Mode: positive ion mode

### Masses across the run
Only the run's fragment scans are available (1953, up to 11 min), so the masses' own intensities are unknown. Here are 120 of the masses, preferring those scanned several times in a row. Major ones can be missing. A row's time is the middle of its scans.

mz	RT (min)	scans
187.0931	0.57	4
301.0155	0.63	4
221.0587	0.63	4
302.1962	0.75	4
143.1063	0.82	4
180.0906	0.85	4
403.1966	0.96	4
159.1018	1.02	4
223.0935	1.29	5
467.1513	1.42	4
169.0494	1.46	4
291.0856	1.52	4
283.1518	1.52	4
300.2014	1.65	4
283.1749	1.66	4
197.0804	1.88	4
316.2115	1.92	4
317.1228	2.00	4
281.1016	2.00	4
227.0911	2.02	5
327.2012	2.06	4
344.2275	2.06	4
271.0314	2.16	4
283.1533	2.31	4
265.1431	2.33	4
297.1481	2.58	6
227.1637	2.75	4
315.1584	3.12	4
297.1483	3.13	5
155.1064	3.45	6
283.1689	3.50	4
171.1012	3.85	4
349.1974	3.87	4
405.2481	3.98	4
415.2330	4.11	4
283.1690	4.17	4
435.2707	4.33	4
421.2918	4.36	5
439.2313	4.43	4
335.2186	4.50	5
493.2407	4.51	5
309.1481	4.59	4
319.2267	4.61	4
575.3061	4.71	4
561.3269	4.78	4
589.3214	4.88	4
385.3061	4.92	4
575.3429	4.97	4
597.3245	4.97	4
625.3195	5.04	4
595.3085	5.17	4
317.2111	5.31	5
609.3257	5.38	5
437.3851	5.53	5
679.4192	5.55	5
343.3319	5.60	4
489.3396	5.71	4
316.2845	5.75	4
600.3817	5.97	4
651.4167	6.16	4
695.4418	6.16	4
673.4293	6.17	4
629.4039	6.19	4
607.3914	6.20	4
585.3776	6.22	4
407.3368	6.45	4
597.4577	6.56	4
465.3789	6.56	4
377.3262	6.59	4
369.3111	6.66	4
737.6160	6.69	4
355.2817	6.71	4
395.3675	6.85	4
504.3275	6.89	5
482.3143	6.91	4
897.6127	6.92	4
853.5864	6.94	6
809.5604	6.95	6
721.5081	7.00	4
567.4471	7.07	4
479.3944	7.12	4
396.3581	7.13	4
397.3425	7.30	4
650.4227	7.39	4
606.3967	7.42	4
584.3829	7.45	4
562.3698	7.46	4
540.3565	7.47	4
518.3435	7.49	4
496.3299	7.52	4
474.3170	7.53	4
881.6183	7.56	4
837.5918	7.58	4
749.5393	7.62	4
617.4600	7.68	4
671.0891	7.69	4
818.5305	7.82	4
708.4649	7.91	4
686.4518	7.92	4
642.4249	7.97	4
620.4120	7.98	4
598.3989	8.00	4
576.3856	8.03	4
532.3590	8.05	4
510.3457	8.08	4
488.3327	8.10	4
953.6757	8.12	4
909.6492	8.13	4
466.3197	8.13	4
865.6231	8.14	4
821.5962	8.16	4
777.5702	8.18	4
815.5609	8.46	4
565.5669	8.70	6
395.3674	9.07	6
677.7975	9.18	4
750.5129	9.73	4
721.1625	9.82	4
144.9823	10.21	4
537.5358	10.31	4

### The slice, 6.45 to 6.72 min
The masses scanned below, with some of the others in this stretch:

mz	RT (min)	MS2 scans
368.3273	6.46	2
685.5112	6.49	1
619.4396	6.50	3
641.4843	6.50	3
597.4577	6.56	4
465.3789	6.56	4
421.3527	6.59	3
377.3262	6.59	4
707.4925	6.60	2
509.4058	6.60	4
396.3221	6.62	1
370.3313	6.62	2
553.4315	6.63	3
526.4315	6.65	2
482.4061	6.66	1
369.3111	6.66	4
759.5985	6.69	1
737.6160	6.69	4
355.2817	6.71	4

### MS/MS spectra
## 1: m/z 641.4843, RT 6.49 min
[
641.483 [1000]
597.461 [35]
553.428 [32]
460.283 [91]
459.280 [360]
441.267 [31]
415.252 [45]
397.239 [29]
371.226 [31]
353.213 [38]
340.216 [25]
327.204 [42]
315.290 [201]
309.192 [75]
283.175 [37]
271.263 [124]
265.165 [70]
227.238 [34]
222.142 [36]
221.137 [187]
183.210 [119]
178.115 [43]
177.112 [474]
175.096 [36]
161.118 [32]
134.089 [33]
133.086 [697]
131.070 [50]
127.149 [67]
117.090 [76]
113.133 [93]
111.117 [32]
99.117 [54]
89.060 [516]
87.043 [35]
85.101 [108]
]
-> Tentatively C13-Alcohol-10-ethoxylate, CCCCCCCCCCCCCOCCOCCOCCOCCOCCOCCOCCOCCOCCOCCO or a related isomer (C33H68O11, [M+H]+). (p = 0.51). Likely class: Organooxygen compounds.
Annotated peaks:
641.483 C33H69O11+ precursor
553.428 C29H61O9+
459.280 C20H43O11+
441.267 C20H41O10+
415.252 C18H39O10+
371.226 C16H35O9+
283.175 C12H27O7+
271.263 C17H35O2+
221.137 C10H21O5+
183.210 C13H27+
177.112 C8H17O4+
175.096 C8H15O4+
161.118 C8H17O3+
133.086 C6H13O3+
131.070 C6H11O3+
117.090 C6H13O2+
113.133 C8H17+
111.117 C8H15+
99.117 C7H15+
89.060 C4H9O2+
87.043 C4H7O2+
85.101 C6H13+
Ranked candidates for C33H68O11 [M+H]+:
C13-Alcohol-10-ethoxylate, CCCCCCCCCCCCCOCCOCCOCCOCCOCCOCCOCCOCCOCCOCCO (34%)
CC(C)CCCCCCCCCCOCCOCCOCCOCCOCCOCCOCCOCCOCCOCCO (3%)
none of these (63%)

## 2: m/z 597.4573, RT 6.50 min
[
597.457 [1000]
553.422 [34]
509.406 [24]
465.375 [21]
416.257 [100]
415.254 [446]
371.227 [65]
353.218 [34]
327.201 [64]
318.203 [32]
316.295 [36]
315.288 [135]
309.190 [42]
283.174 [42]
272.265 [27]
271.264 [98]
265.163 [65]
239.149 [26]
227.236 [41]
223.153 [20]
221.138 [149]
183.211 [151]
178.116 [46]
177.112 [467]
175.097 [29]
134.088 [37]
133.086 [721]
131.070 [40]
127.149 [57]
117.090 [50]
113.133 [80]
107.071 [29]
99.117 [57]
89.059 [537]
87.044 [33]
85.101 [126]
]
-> Ion C31H65O10+, likely [M+H]+ of C31H64O10; structure open. (p = 0.84). Likely class: Organooxygen compounds.
Annotated peaks:
597.457 C31H65O10+ precursor
415.254 C18H39O10+
371.227 C16H35O9+
327.201 C14H31O8+
315.288 C19H39O3+
309.190 C14H29O7+
283.174 C12H27O7+
265.163 C12H25O6+
227.236 C15H31O+
221.138 C10H21O5+
177.112 C8H17O4+
133.086 C6H13O3+
131.070 C6H11O3+
127.149 C9H19+
117.090 C6H13O2+
113.133 C8H17+
107.071 C4H11O3+
99.117 C7H15+
89.059 C4H9O2+
87.044 C4H7O2+
85.101 C6H13+
Ranked candidates for C31H64O10 [M+H]+:
CCCCCCCCCCCCCOCCOCCOCCOCCOCCOCCOCCOCCOCCO (35%)
CCCCCCCCCCC(C)COCCOCCOCCOCCOCCOCCOCCOCCOCCO (4%)
CC(C)CCCCCCCCCCOCCOCCOCCOCCOCCOCCOCCOCCOCCO (4%)
CCCCCCCC(CCCCC)OCCOCCOCCOCCOCCOCCOCCOCCOCCO (3%)
none of these (54%)

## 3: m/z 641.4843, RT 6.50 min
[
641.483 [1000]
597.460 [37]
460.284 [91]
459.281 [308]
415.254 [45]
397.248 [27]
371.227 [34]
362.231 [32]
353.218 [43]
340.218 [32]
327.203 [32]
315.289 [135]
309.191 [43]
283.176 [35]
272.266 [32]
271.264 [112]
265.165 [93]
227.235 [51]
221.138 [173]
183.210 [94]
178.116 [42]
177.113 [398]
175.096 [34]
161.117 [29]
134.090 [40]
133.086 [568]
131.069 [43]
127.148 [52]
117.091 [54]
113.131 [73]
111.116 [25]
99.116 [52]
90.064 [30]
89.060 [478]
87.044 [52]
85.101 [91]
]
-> Tentatively C13-Alcohol-10-ethoxylate, CCCCCCCCCCCCCOCCOCCOCCOCCOCCOCCOCCOCCOCCOCCO or a related isomer (C33H68O11, [M+H]+). (p = 0.51). Likely class: Organooxygen compounds.
Annotated peaks:
641.483 C33H69O11+ precursor
415.254 C18H39O10+
371.227 C16H35O9+
315.289 C19H39O3+
265.165 C12H25O6+
221.138 C10H21O5+
183.210 C13H27+
175.096 C8H15O4+
161.117 C8H17O3+
133.086 C6H13O3+
131.069 C6H11O3+
127.148 C9H19+
117.091 C6H13O2+
113.131 C8H17+
111.116 C8H15+
99.116 C7H15+
89.060 C4H9O2+
87.044 C4H7O2+
85.101 C6H13+
Ranked candidates for C33H68O11 [M+H]+:
C13-Alcohol-10-ethoxylate, CCCCCCCCCCCCCOCCOCCOCCOCCOCCOCCOCCOCCOCCOCCO (34%)
CC(C)CCCCCCCCCCOCCOCCOCCOCCOCCOCCOCCOCCOCCOCCO (3%)
none of these (63%)

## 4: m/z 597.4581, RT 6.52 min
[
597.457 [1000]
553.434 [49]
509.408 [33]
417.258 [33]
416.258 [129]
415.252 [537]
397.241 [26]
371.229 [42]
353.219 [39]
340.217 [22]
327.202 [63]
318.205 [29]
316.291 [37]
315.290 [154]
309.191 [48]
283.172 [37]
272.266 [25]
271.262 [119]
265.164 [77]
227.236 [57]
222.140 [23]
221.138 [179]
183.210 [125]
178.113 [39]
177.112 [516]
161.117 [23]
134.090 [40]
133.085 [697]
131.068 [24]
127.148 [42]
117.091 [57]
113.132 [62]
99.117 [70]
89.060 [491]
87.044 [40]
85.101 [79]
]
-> Ion C31H65O10+, likely [M+H]+ of C31H64O10; structure open. (p = 0.84). Likely class: Organooxygen compounds.
Annotated peaks:
597.457 C31H65O10+ precursor
415.252 C18H39O10+
309.191 C14H29O7+
271.262 C17H35O2+
265.164 C12H25O6+
227.236 C15H31O+
221.138 C10H21O5+
183.210 C13H27+
177.112 C8H17O4+
133.085 C6H13O3+
127.148 C9H19+
117.091 C6H13O2+
113.132 C8H17+
99.117 C7H15+
89.060 C4H9O2+
87.044 C4H7O2+
85.101 C6H13+
Ranked candidates for C31H64O10 [M+H]+:
CCCCCCCCCCCCCOCCOCCOCCOCCOCCOCCOCCOCCOCCO (35%)
CCCCCCCCCCC(C)COCCOCCOCCOCCOCCOCCOCCOCCOCCO (4%)
CC(C)CCCCCCCCCCOCCOCCOCCOCCOCCOCCOCCOCCOCCO (4%)
CCCCCCCC(CCCCC)OCCOCCOCCOCCOCCOCCOCCOCCOCCO (3%)
none of these (54%)

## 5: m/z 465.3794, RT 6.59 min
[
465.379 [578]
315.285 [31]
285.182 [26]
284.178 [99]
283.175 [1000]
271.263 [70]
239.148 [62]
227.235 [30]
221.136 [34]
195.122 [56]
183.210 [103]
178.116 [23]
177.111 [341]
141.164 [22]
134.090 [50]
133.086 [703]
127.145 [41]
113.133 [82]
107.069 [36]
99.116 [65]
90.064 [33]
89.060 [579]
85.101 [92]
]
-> Ion C25H53O7+, likely [M+H]+ of C25H52O7; structure open. (p = 0.99).
Annotated peaks:
465.379 C25H53O7+ precursor
283.175 C12H27O7+
271.263 C17H35O2+
239.148 C10H23O6+
195.122 C8H19O5+
183.210 C13H27+
113.133 C8H17+
99.116 C7H15+
85.101 C6H13+
Ranked candidates for C25H52O7 [M+H]+:
CCCCCCCCCCCCCOCCOCCOCCOCCOCCOCCO (34%)
CC(C)CCCCCCCCCCOCCOCCOCCOCCOCCOCCO (13%)
none of these (53%)

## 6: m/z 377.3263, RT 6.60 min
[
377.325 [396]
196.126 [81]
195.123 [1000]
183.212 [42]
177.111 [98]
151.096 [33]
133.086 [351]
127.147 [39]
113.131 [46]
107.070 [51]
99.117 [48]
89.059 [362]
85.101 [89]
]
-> Ion C21H45O5+, likely [M+H]+ of C21H44O5; structure open. (p = 0.99).
Annotated peaks:
377.325 C21H45O5+ precursor
195.123 C8H19O5+
113.131 C8H17+
107.070 C4H11O3+
99.117 C7H15+
85.101 C6H13+
Ranked candidates for C21H44O5 [M+H]+:
2-[2-[2-(2-tridecoxyethoxy)ethoxy]ethoxy]ethanol, CCCCCCCCCCCCCOCCOCCOCCOCCO (43%)
2-[2-[2-[2-(11-methyldodecoxy)ethoxy]ethoxy]ethoxy]ethanol, CC(C)CCCCCCCCCCOCCOCCOCCOCCO (5%)
none of these (52%)

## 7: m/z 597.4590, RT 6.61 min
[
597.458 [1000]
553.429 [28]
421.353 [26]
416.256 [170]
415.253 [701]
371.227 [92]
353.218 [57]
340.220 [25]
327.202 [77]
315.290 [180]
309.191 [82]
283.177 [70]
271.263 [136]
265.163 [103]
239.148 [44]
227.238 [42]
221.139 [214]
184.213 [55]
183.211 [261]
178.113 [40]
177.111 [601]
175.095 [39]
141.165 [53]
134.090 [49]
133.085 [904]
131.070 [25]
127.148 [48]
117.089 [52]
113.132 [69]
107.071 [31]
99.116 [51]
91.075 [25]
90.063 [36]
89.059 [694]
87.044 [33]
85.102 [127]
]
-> Ion C31H65O10+, likely [M+H]+ of C31H64O10; structure open. (p = 0.84). Likely class: Organooxygen compounds.
Annotated peaks:
597.458 C31H65O10+ precursor
415.253 C18H39O10+
371.227 C16H35O9+
309.191 C14H29O7+
271.263 C17H35O2+
265.163 C12H25O6+
239.148 C10H23O6+
221.139 C10H21O5+
183.211 C13H27+
177.111 C8H17O4+
133.085 C6H13O3+
127.148 C9H19+
113.132 C8H17+
99.116 C7H15+
89.059 C4H9O2+
85.102 C6H13+
Ranked candidates for C31H64O10 [M+H]+:
CCCCCCCCCCCCCOCCOCCOCCOCCOCCOCCOCCOCCOCCO (35%)
CCCCCCCCCCC(C)COCCOCCOCCOCCOCCOCCOCCOCCOCCO (4%)
CC(C)CCCCCCCCCCOCCOCCOCCOCCOCCOCCOCCOCCOCCO (4%)
CCCCCCCC(CCCCC)OCCOCCOCCOCCOCCOCCOCCOCCOCCO (3%)
none of these (54%)

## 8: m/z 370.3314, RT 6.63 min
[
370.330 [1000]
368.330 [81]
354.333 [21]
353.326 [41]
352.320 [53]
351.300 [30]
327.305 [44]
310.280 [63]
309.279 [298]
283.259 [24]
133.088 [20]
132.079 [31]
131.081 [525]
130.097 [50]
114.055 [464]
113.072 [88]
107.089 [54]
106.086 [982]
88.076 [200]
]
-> Tentatively the lipid FA 18:1 amide of diethanolamine (C22H43NO3, [M+H]+). (p = 0.65).
Annotated peaks:
370.330 C22H44NO3+ precursor
352.320 C22H42NO2+
309.279 C20H37O2+
114.055 C5H8NO2+
106.086 C4H12NO2+
88.076 C4H10NO+

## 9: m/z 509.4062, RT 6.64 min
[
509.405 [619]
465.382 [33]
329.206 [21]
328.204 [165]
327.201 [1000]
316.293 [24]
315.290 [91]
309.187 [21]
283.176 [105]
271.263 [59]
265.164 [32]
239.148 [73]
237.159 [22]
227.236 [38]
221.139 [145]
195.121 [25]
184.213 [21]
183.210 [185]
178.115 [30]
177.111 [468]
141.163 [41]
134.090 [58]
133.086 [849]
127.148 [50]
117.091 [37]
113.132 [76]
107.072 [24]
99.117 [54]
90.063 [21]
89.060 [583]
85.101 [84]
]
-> Ion C27H57O8+, likely [M+H]+ of C27H56O8; structure open. (p = 0.90).
Annotated peaks:
509.405 C27H57O8+ precursor
327.201 C14H31O8+
239.148 C10H23O6+
183.210 C13H27+
141.163 C10H21+
127.148 C9H19+
113.132 C8H17+
99.117 C7H15+
85.101 C6H13+
Ranked candidates for C27H56O8 [M+H]+:
CCCCCCCCCCCCCOCCOCCOCCOCCOCCOCCOCCO (27%)
CC(C)CCCCCCCCCCOCCOCCOCCOCCOCCOCCOCCO (11%)
none of these (62%)

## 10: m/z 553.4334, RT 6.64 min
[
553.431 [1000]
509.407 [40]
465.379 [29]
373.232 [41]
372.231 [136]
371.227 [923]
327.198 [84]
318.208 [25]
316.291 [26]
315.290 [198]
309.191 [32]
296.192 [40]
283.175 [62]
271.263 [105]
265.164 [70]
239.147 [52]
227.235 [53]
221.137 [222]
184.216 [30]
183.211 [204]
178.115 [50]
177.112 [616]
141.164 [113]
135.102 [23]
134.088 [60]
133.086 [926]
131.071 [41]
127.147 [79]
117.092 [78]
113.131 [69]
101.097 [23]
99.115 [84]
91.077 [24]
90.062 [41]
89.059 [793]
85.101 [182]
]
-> Ion C29H61O9+, likely [M+H]+ of C29H60O9; structure open. (p = 0.98). Likely class: Organooxygen compounds.
Annotated peaks:
553.431 C29H61O9+ precursor
371.227 C16H35O9+
283.175 C12H27O7+
271.263 C17H35O2+
265.164 C12H25O6+
221.137 C10H21O5+
183.211 C13H27+
177.112 C8H17O4+
141.164 C10H21+
133.086 C6H13O3+
127.147 C9H19+
89.059 C4H9O2+
85.101 C6H13+
Ranked candidates for C29H60O9 [M+H]+:
CCCCCCCCCCCCCOCCOCCOCCOCCOCCOCCOCCOCCO (36%)
CC(C)CCCCCCCCCCOCCOCCOCCOCCOCCOCCOCCOCCO (5%)
none of these (59%)

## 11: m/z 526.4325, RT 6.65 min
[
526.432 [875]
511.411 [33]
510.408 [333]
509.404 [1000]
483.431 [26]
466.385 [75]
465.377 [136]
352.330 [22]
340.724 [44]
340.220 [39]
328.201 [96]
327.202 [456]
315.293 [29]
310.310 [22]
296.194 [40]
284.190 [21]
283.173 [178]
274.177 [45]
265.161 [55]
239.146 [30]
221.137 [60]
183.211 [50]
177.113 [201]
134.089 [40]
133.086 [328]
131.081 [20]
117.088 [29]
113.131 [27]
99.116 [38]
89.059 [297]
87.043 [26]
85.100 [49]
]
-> Comes out with scan 9, and the two masses fit one molecule, C27H56O8, as [M+H]+ there and [M+NH4]+ here. The ion is then C27H60NO8+.
Annotated peaks:
526.432 C27H60NO8+ precursor
509.404 C27H57O8+
465.377 C25H53O7+
85.100 C6H13+
Ranked candidates for C27H56O8 [M+NH4]+:
CCCCCCCCCCCCCOCCOCCOCCOCCOCCOCCOCCO (23%)
CC(C)CCCCCCCCCCOCCOCCOCCOCCOCCOCCOCCO (16%)
none of these (61%)

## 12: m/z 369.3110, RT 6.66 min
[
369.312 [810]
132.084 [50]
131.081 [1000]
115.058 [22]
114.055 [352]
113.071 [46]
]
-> Ion formula probably C21H41N2O3+. (p = 0.79).
Annotated peaks:
369.312 C21H41N2O3+ precursor
131.081 C5H11N2O2+
114.055 C5H8NO2+
113.071 C5H9N2O+

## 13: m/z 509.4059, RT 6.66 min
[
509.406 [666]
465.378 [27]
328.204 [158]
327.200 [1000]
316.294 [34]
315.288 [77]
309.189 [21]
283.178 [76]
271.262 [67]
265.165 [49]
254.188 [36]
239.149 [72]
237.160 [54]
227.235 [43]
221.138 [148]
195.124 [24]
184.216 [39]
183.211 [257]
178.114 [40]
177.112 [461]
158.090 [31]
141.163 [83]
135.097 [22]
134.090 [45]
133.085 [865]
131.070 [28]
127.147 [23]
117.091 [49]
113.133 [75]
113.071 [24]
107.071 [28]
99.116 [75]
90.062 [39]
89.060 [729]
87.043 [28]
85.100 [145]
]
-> Ion C27H57O8+, likely [M+H]+ of C27H56O8; structure open. (p = 0.90).
Annotated peaks:
509.406 C27H57O8+ precursor
327.200 C14H31O8+
315.288 C19H39O3+
271.262 C17H35O2+
239.149 C10H23O6+
183.211 C13H27+
141.163 C10H21+
117.091 C6H13O2+
113.133 C8H17+
99.116 C7H15+
85.100 C6H13+
Ranked candidates for C27H56O8 [M+H]+:
CCCCCCCCCCCCCOCCOCCOCCOCCOCCOCCOCCO (27%)
CC(C)CCCCCCCCCCOCCOCCOCCOCCOCCOCCOCCO (11%)
none of these (62%)

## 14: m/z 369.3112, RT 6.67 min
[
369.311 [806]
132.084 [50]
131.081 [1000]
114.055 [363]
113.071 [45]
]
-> Ion formula probably C21H41N2O3+. (p = 0.79).
Annotated peaks:
369.311 C21H41N2O3+ precursor
131.081 C5H11N2O2+
114.055 C5H8NO2+
113.071 C5H9N2O+

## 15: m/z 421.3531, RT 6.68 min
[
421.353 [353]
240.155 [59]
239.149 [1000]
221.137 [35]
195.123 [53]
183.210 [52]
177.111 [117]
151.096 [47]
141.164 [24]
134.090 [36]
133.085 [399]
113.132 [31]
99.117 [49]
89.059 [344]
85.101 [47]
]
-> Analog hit: Laureth-5 | CCCCCCCCCCCCOCCOCCOCCOCCOCCO | [M+H]+ | delta +14.0157 | +CH2. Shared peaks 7, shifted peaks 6. Formula C23H48O6, [M+H]+. Reads as one more CH2 (methylated form or homolog).
Annotated peaks:
421.353 C23H49O6+ precursor
239.149 C10H23O6+
195.123 C8H19O5+
183.210 C13H27+
151.096 C6H15O4+
141.164 C10H21+
113.132 C8H17+
99.117 C7H15+
85.101 C6H13+

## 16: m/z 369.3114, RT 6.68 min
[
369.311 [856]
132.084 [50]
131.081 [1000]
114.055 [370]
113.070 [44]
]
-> Ion formula probably C21H41N2O3+. (p = 0.79).
Annotated peaks:
369.311 C21H41N2O3+ precursor
131.081 C5H11N2O2+
114.055 C5H8NO2+
113.070 C5H9N2O+

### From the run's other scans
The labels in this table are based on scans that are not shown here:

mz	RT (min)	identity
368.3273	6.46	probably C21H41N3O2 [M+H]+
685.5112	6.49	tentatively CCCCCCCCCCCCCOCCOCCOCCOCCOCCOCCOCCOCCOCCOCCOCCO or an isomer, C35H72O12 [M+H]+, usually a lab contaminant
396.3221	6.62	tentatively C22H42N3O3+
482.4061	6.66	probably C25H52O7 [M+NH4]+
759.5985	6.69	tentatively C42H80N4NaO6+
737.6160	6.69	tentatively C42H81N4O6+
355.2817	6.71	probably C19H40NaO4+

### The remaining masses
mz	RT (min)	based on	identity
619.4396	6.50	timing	probably [M+Na]+ of the molecule that gives 597.4577 (C31H64O10), in a PEG-type series, so probably a contaminant
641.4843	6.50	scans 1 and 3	tentatively C13-Alcohol-10-ethoxylate or an isomer, C33H68O11 [M+H]+, usually a lab contaminant
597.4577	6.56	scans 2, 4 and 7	probably C31H64O10 [M+H]+, in a PEG-type series, so probably a contaminant
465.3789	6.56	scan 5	probably C25H52O7 [M+H]+, in a PEG-type series, so probably a contaminant
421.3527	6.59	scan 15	probably C23H48O6 [M+H]+, in a PEG-type series, so probably a contaminant
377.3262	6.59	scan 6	probably C21H44O5 [M+H]+, in a PEG-type series, so probably a contaminant
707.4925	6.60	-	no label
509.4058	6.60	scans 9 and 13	probably C27H56O8 [M+H]+, in a PEG-type series, so probably a contaminant
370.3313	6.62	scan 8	tentatively FA 18:1 amide of diethanolamine, C22H43NO3 [M+H]+, usually a lab contaminant
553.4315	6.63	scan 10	probably C29H60O9 [M+H]+, in a PEG-type series, so probably a contaminant
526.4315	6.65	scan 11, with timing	probably [M+NH4]+ of the molecule that gives 509.4058 (C27H56O8), in a PEG-type series, so probably a contaminant
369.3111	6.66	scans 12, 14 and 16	tentatively C21H41N2O3+

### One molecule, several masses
- At 6.56 min, 2 masses probably come from one molecule, C31H64O10, in a PEG-type series, so probably a contaminant: 597.4577 [M+H]+ and 619.4396 [M+Na]+.
- At 6.60 min, 2 masses probably come from one molecule, C27H56O8, in a PEG-type series, so probably a contaminant: 509.4058 [M+H]+ and 526.4315 [M+NH4]+.